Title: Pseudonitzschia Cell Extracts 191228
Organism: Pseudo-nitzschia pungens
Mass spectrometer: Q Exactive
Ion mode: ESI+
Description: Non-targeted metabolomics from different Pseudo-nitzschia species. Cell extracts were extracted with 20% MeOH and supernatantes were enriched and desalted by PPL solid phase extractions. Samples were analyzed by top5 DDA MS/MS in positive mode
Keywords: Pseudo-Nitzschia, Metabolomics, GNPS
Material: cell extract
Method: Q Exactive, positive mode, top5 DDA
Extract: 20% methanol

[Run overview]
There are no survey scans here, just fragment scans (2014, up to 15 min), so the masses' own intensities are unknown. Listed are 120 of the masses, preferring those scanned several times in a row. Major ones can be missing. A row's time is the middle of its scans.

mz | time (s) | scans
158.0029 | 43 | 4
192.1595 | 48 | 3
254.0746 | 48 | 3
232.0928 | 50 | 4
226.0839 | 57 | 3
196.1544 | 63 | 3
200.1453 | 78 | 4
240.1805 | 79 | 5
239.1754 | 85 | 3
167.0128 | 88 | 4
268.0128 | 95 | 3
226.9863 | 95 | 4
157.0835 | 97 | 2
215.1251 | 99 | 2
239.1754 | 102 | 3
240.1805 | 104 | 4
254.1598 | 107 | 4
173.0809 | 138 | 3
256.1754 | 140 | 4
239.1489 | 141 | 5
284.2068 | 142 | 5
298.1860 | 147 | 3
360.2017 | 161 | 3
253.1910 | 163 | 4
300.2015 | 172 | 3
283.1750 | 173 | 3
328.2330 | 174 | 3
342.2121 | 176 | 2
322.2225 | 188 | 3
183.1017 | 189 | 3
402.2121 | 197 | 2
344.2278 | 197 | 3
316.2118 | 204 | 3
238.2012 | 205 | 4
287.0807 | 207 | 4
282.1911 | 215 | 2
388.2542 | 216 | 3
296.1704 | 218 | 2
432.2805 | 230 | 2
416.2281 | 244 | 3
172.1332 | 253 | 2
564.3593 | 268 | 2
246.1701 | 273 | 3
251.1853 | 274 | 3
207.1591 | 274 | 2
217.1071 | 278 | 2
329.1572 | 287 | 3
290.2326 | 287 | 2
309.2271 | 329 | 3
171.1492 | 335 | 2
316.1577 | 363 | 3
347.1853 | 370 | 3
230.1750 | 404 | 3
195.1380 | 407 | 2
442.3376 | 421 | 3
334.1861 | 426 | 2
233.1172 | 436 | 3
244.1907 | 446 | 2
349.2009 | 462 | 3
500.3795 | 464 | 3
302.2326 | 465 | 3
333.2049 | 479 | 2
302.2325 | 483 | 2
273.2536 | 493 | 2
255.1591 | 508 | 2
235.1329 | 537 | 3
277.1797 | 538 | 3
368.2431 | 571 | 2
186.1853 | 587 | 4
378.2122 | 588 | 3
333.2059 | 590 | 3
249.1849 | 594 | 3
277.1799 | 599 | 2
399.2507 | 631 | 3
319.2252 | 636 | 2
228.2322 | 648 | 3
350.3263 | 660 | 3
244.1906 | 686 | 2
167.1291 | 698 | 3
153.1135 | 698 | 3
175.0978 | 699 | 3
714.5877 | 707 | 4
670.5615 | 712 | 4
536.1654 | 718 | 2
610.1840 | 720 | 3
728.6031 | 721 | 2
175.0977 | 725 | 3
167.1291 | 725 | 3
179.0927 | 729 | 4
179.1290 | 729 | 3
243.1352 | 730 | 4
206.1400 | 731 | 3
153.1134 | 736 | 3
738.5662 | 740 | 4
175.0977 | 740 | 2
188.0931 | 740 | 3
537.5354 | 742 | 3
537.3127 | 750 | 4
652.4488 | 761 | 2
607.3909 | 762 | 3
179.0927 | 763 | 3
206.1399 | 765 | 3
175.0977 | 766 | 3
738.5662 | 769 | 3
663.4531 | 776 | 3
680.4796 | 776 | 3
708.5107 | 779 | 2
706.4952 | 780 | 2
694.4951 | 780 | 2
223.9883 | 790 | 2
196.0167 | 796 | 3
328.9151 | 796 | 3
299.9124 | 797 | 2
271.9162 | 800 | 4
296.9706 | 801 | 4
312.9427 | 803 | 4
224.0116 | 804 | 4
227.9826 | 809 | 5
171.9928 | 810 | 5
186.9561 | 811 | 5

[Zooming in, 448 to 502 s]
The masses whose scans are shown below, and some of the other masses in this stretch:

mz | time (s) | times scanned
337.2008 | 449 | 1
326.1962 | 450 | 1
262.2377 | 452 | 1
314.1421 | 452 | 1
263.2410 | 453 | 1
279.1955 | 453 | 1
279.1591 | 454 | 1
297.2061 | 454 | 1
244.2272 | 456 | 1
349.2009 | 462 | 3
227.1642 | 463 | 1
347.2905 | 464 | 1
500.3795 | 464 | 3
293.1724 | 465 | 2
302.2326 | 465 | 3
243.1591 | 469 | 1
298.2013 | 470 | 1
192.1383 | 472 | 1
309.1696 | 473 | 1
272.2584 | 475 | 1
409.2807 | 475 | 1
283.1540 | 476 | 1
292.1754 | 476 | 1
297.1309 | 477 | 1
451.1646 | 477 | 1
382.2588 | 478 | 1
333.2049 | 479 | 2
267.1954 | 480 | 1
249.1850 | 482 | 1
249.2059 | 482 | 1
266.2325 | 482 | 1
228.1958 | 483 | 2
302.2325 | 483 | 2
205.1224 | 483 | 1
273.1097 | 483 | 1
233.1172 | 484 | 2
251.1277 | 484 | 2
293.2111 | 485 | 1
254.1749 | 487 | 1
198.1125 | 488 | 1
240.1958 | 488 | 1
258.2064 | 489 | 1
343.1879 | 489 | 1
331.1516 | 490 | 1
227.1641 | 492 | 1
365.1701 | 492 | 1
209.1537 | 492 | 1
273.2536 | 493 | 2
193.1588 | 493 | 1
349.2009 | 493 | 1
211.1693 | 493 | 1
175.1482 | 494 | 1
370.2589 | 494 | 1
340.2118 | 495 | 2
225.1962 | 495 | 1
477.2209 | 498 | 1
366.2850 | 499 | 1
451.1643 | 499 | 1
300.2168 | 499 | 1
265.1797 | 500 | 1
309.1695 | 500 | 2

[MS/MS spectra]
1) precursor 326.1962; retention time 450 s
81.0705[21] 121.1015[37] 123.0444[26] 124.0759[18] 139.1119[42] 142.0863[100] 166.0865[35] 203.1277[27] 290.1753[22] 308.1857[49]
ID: Assigned product ions: 308.1857 C17H26NO4+, 142.0863 C7H12NO2+, 139.1119 C9H15O+. Composition C17H28NO5+; not identified further.

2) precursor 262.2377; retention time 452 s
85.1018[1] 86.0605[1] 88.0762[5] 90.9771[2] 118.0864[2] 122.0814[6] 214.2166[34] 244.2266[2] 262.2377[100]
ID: Fragments: 214.2166 C13H28NO+, 122.0814 C4H12NO3+. Composition C14H32NO3+; not identified further.

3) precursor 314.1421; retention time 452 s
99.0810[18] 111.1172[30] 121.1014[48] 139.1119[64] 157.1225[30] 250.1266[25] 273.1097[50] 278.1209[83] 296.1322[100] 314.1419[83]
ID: Assigned ions: 296.1322 C15H22NO3S+, 278.1209 C15H20NO2S+. Best ion formula, uncertain: C15H24NO4S+.

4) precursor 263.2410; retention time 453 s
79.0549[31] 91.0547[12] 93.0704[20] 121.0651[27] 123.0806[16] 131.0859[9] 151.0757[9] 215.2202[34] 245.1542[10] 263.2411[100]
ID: Composition C14H32NO3+; not identified further. The selected precursor is its M+1 isotope peak.

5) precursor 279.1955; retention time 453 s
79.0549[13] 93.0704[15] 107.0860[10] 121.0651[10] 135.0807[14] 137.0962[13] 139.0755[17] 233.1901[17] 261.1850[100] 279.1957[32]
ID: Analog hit: 8-[3-oxo-2-[(E)-pent-2-enyl]cyclopenten-1-yl]octanoic acid | CCC=CCC1=C(CCCCCCCC(=O)O)CCC1=O | [M+H]+ | delta -14.0157 | -CH2. (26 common, 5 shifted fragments) So [M+H]+ of C17H26O3. The scaffold is a hypothesis.

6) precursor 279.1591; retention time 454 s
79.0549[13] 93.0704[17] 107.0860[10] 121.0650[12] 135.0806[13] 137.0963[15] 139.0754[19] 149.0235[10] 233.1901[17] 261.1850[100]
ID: C16H23O4+; most likely C16H22O4 as [M+H]+. No structure assigned.

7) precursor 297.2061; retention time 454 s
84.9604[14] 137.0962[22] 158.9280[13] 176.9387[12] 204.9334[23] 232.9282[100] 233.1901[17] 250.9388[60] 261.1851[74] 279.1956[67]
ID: Composition C17H29O4+; not identified further. Another ion of the same compound would help confirm this. Much of the strong signal is not assigned to this ion.

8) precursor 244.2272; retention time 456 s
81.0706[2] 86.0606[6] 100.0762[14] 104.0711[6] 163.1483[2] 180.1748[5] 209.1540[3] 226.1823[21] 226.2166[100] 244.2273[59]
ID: Fragments: 226.2166 C14H28NO+, 180.1748 C12H22N+, 104.0711 C4H10NO2+, 100.0762 C5H10NO+, 86.0606 C4H8NO+. C14H30NO2+; most likely C14H29NO2 as [M+H]+. No structure assigned.

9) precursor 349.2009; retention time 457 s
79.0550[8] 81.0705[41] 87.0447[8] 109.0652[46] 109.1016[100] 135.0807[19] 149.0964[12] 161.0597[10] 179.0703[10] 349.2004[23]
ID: Composition C20H29O5+; not identified further.

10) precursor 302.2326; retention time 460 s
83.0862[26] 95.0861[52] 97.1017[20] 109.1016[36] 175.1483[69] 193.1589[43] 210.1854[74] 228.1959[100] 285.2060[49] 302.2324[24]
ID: Assigned product ions: 285.2060 C16H29O4+, 228.1959 C13H26NO2+, 210.1854 C13H24NO+, 193.1589 C13H21O+, 175.1483 C13H19+, 95.0861 C7H11+. Best ion formula, uncertain: C16H32NO4+.

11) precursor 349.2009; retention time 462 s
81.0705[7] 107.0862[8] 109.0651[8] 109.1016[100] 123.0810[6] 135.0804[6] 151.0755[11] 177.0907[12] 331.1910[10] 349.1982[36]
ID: Composition C20H29O5+; not identified further.

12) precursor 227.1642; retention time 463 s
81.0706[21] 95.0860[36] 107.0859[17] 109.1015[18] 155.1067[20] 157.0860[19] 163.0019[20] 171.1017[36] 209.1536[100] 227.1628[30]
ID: Composition C13H23O3+; not identified further.

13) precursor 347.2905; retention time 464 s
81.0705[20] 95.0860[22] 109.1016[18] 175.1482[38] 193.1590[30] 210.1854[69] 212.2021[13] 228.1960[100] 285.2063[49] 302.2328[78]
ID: Ranked ion formulas (unconfirmed): C18H39N2O4+ 0.38. Precursor loses C2H7N to 302.2328. Small ions: 109.1016 C8H13+, 95.0860 C7H11+, 81.0705 C6H9+.

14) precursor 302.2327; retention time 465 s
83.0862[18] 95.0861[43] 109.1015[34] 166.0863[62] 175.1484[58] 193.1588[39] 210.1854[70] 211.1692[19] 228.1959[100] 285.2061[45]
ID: Composition C16H32NO4+; not identified further.

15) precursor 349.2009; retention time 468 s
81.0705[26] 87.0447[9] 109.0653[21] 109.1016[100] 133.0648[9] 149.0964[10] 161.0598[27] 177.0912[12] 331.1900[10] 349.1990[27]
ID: Composition C20H29O5+; not identified further.

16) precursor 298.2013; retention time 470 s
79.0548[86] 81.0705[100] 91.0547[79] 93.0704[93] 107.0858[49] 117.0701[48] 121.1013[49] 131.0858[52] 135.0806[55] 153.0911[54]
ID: Fragments: 93.0704 C7H9+, 91.0547 C7H7+, 81.0705 C6H9+, 79.0548 C6H7+. C16H28NO4+; most likely C16H24O4 as [M+NH4]+. No structure assigned.

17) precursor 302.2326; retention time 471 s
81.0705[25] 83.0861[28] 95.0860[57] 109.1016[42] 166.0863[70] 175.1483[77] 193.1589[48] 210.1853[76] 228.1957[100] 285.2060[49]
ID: Composition C16H32NO4+; not identified further.

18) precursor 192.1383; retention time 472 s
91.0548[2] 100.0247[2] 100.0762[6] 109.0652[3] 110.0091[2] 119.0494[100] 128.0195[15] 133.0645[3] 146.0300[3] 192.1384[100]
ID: Composition C12H18NO+; not identified further. Class: Benzene and substituted derivatives.

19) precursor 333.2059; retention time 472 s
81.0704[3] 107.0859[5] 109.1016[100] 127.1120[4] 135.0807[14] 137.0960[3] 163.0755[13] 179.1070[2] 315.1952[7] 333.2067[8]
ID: Peaks explained: 163.0755 C10H11O2+, 135.0807 C9H11O+, 109.1016 C8H13+. Composition C20H29O4+; not identified further. Class: Prenol lipids.

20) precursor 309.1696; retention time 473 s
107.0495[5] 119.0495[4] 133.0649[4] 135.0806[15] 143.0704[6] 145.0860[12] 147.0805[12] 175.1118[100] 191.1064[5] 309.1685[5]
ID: Assigned product ions: 175.1118 C12H15O+, 135.0806 C9H11O+. Composition C17H25O5+; not identified further.

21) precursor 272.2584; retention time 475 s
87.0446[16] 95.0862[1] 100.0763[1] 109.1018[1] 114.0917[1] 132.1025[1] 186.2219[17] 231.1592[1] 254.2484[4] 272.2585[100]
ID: [M]+ of C16H34NO2; probably 3-carboxypropyl-decyl-dimethylazanium, CCCCCCCCCC[N+](C)(C)CCCC(=O)O or a near isomer. Class: Fatty Acyls.

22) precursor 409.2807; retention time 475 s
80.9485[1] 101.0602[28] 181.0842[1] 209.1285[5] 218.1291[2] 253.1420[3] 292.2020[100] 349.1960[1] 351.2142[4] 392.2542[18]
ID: Best ion formula, uncertain: C21H37N4O4+.

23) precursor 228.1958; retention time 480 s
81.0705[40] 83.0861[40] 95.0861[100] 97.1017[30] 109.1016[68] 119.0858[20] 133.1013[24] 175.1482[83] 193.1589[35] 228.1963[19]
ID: Fragment formulas: 175.1482 C13H19+, 109.1016 C8H13+, 95.0861 C7H11+. Composition C13H26NO2+; not identified further. Class: Fatty Acyls.

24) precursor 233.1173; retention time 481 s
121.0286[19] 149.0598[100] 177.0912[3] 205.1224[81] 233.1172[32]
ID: Fragments: 205.1224 C13H17O2+, 149.0598 C9H9O2+, 121.0286 C7H5O2+. Composition C14H17O3+; not identified further.

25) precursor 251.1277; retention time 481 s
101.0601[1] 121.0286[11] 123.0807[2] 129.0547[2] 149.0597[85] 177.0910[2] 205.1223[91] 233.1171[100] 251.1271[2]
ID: Assigned product ions: 233.1171 C14H17O3+, 205.1223 C13H17O2+, 149.0597 C9H9O2+, 121.0286 C7H5O2+. C14H19O4+; most likely C14H18O4 as [M+H]+. No structure assigned.
Possible structures for C14H18O4 [M+H]+ (probability):
5-(4-ethoxyphenyl)-3-methyl-5-oxopentanoic acid, CCOc1ccc(C(=O)CC(C)CC(=O)O)cc1, p=0.22
6-(4-ethoxyphenyl)-6-oxohexanoic acid, CCOc1ccc(C(=O)CCCCC(=O)O)cc1, p=0.17
other, p=0.61

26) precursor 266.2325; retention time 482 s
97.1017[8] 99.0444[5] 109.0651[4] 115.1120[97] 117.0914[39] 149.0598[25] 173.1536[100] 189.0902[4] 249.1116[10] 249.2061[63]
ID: Fragment formulas: 249.2061 C13H29O4+, 173.1536 C10H21O2+, 117.0914 C6H13O2+, 115.1120 C7H15O+. Tentatively Tri(propylene glycol) butyl ether, CCCCOCC(C)OCC(C)OCC(C)O (C13H28O4, [M+NH4]+). Class: Organooxygen compounds.
Possible structures for C13H28O4 [M+NH4]+ (probability):
Tri(propylene glycol) butyl ether, CCCCOCC(C)OCC(C)OCC(C)O, p=0.69
3-[3-(3-butoxypropoxy)propoxy]propan-1-ol, CCCCOCCCOCCCOCCCO, p=0.08
other, p=0.23

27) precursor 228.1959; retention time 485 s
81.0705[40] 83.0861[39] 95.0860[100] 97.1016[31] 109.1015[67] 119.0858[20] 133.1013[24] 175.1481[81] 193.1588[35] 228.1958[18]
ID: Fragments: 175.1481 C13H19+, 95.0860 C7H11+. Composition C13H26NO2+; not identified further. Class: Fatty Acyls.

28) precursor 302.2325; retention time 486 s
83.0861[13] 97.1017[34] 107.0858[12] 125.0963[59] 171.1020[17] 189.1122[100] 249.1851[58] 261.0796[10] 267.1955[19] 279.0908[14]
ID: C16H32NO4+; most likely C16H28O4 as [M+NH4]+. No structure assigned.

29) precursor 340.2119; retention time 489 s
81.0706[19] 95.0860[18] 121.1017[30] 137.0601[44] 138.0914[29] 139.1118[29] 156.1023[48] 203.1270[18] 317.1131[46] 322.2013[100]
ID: Fragments: 322.2013 C18H28NO4+, 156.1023 C8H14NO2+, 139.1118 C9H15O+, 138.0914 C8H12NO+, 137.0601 C8H9O2+, 121.1017 C9H13+. Composition C18H30NO5+; not identified further.

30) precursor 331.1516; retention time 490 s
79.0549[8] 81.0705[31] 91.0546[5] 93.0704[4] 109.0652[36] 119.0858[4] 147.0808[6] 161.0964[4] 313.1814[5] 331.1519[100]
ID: Assigned product ions: 109.0652 C7H9O+, 81.0705 C6H9+. Best ion formula, uncertain: C17H24NaO5+.

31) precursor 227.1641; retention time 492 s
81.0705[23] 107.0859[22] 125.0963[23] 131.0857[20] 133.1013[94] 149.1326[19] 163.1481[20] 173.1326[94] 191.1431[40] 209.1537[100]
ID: Composition C13H23O3+; not identified further.

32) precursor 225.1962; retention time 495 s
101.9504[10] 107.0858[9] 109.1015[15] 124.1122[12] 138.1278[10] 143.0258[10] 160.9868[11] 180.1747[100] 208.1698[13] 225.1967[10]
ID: Assigned product ions: 208.1698 C13H22NO+, 180.1747 C12H22N+, 124.1122 C8H14N+, 109.1015 C8H13+. Composition C13H25N2O+; not identified further.

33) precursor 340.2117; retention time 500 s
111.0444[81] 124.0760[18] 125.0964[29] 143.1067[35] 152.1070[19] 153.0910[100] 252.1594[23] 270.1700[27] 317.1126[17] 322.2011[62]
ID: Fragment formulas: 322.2011 C18H28NO4+, 270.1700 C14H24NO4+, 153.0910 C9H13O2+, 143.1067 C8H15O2+, 125.0964 C8H13O+, 111.0444 C6H7O2+. Composition C18H30NO5+; not identified further.

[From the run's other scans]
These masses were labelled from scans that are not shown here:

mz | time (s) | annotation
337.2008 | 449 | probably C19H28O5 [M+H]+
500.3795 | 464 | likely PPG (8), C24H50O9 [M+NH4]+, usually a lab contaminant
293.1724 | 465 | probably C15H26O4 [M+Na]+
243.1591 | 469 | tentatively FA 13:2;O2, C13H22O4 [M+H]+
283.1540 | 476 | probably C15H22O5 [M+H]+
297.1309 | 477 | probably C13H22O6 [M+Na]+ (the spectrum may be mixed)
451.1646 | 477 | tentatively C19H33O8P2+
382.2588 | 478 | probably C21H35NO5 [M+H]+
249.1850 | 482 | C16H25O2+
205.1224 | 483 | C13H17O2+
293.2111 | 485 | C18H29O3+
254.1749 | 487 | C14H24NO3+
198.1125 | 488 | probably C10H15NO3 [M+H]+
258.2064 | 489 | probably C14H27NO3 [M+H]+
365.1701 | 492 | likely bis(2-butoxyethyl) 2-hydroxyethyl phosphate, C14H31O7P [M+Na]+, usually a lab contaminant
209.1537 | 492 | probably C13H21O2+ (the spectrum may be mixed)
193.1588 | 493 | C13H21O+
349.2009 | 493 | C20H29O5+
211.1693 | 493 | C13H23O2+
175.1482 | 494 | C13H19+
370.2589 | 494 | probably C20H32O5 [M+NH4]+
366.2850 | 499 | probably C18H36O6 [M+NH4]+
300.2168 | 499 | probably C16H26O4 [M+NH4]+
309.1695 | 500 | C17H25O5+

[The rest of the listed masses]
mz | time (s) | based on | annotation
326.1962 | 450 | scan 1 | C17H28NO5+
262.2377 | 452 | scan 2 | C14H32NO3+
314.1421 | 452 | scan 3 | tentatively C15H24NO4S+
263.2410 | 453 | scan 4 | perhaps an isotope peak of C14H32NO3+
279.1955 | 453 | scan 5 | probably C17H26O3 [M+H]+
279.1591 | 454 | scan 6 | probably C16H22O4 [M+H]+
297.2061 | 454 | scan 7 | probably C17H29O4+ (the spectrum may be mixed)
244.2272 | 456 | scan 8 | probably C14H29NO2 [M+H]+
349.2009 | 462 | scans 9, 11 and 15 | C20H29O5+
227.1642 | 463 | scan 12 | C13H23O3+
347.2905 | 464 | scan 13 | unassigned
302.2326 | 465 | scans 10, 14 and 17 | tentatively C16H32NO4+
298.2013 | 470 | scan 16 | probably C16H24O4 [M+NH4]+
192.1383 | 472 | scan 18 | C12H18NO+
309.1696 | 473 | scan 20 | C17H25O5+
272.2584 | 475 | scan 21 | likely 3-carboxypropyl-decyl-dimethylazanium or an isomer, C16H34NO2 [M]+, usually a lab contaminant
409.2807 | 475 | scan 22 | tentatively C21H37N4O4+
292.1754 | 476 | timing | probably [M+NH4]+ of the molecule that gives 297.1309 (C13H22O6)
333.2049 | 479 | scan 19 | C20H29O4+
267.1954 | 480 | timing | probably [M+H-H2O]+ of the molecule that gives 302.2325 (C16H28O4)
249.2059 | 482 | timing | probably [M+H]+ of the molecule that gives 266.2325 (tentatively Tri(propylene glycol) butyl ether), usually a lab contaminant
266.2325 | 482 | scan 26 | tentatively Tri(propylene glycol) butyl ether, C13H28O4 [M+NH4]+, usually a lab contaminant
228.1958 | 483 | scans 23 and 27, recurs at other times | C13H26NO2+ (perhaps background, or a peak's tail)
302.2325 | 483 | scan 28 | probably C16H28O4 [M+NH4]+
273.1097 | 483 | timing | probably [M+Na]+ of the molecule that gives 251.1277 (C14H18O4)
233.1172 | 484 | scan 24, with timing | probably [M+H-H2O]+ of the molecule that gives 251.1277 (C14H18O4)
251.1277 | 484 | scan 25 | probably C14H18O4 [M+H]+
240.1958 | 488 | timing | probably [M+H-H2O]+ of the molecule that gives 258.2064 (C14H27NO3)
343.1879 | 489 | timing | probably [M+H]+ of the molecule that gives 365.1701 (likely bis(2-butoxyethyl) 2-hydroxyethyl phosphate), usually a lab contaminant
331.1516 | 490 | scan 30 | tentatively C17H24NaO5+
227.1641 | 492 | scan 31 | C13H23O3+
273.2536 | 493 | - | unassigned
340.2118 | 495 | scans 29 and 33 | C18H30NO5+
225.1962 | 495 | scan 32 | C13H25N2O+
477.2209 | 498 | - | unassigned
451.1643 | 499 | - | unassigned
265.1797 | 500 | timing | probably [M+H-H2O]+ of the molecule that gives 300.2168 (C16H26O4)

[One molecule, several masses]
- At 477 s, 2 masses probably come from one molecule, C13H22O6: 297.1309 [M+Na]+ and 292.1754 [M+NH4]+.
- At 482 s, 2 masses probably come from one molecule, tentatively Tri(propylene glycol) butyl ether (C13H28O4), usually a lab contaminant: 266.2325 [M+NH4]+ and 249.2059 [M+H]+.
- At 483 s, 2 masses probably come from one molecule, C16H28O4: 302.2325 [M+NH4]+ and 267.1954 [M+H-H2O]+.
- At 484 s, 3 masses probably come from one molecule, C14H18O4: 251.1277 [M+H]+, 273.1097 [M+Na]+ and 233.1172 [M+H-H2O]+.
- At 489 s, 2 masses probably come from one molecule, C14H27NO3: 258.2064 [M+H]+ and 240.1958 [M+H-H2O]+.
- At 492 s, 2 masses probably come from one molecule, likely bis(2-butoxyethyl) 2-hydroxyethyl phosphate (C14H31O7P), usually a lab contaminant: 365.1701 [M+Na]+ and 343.1879 [M+H]+.
- At 499 s, 2 masses probably come from one molecule, C16H26O4: 300.2168 [M+NH4]+ and 265.1797 [M+H-H2O]+.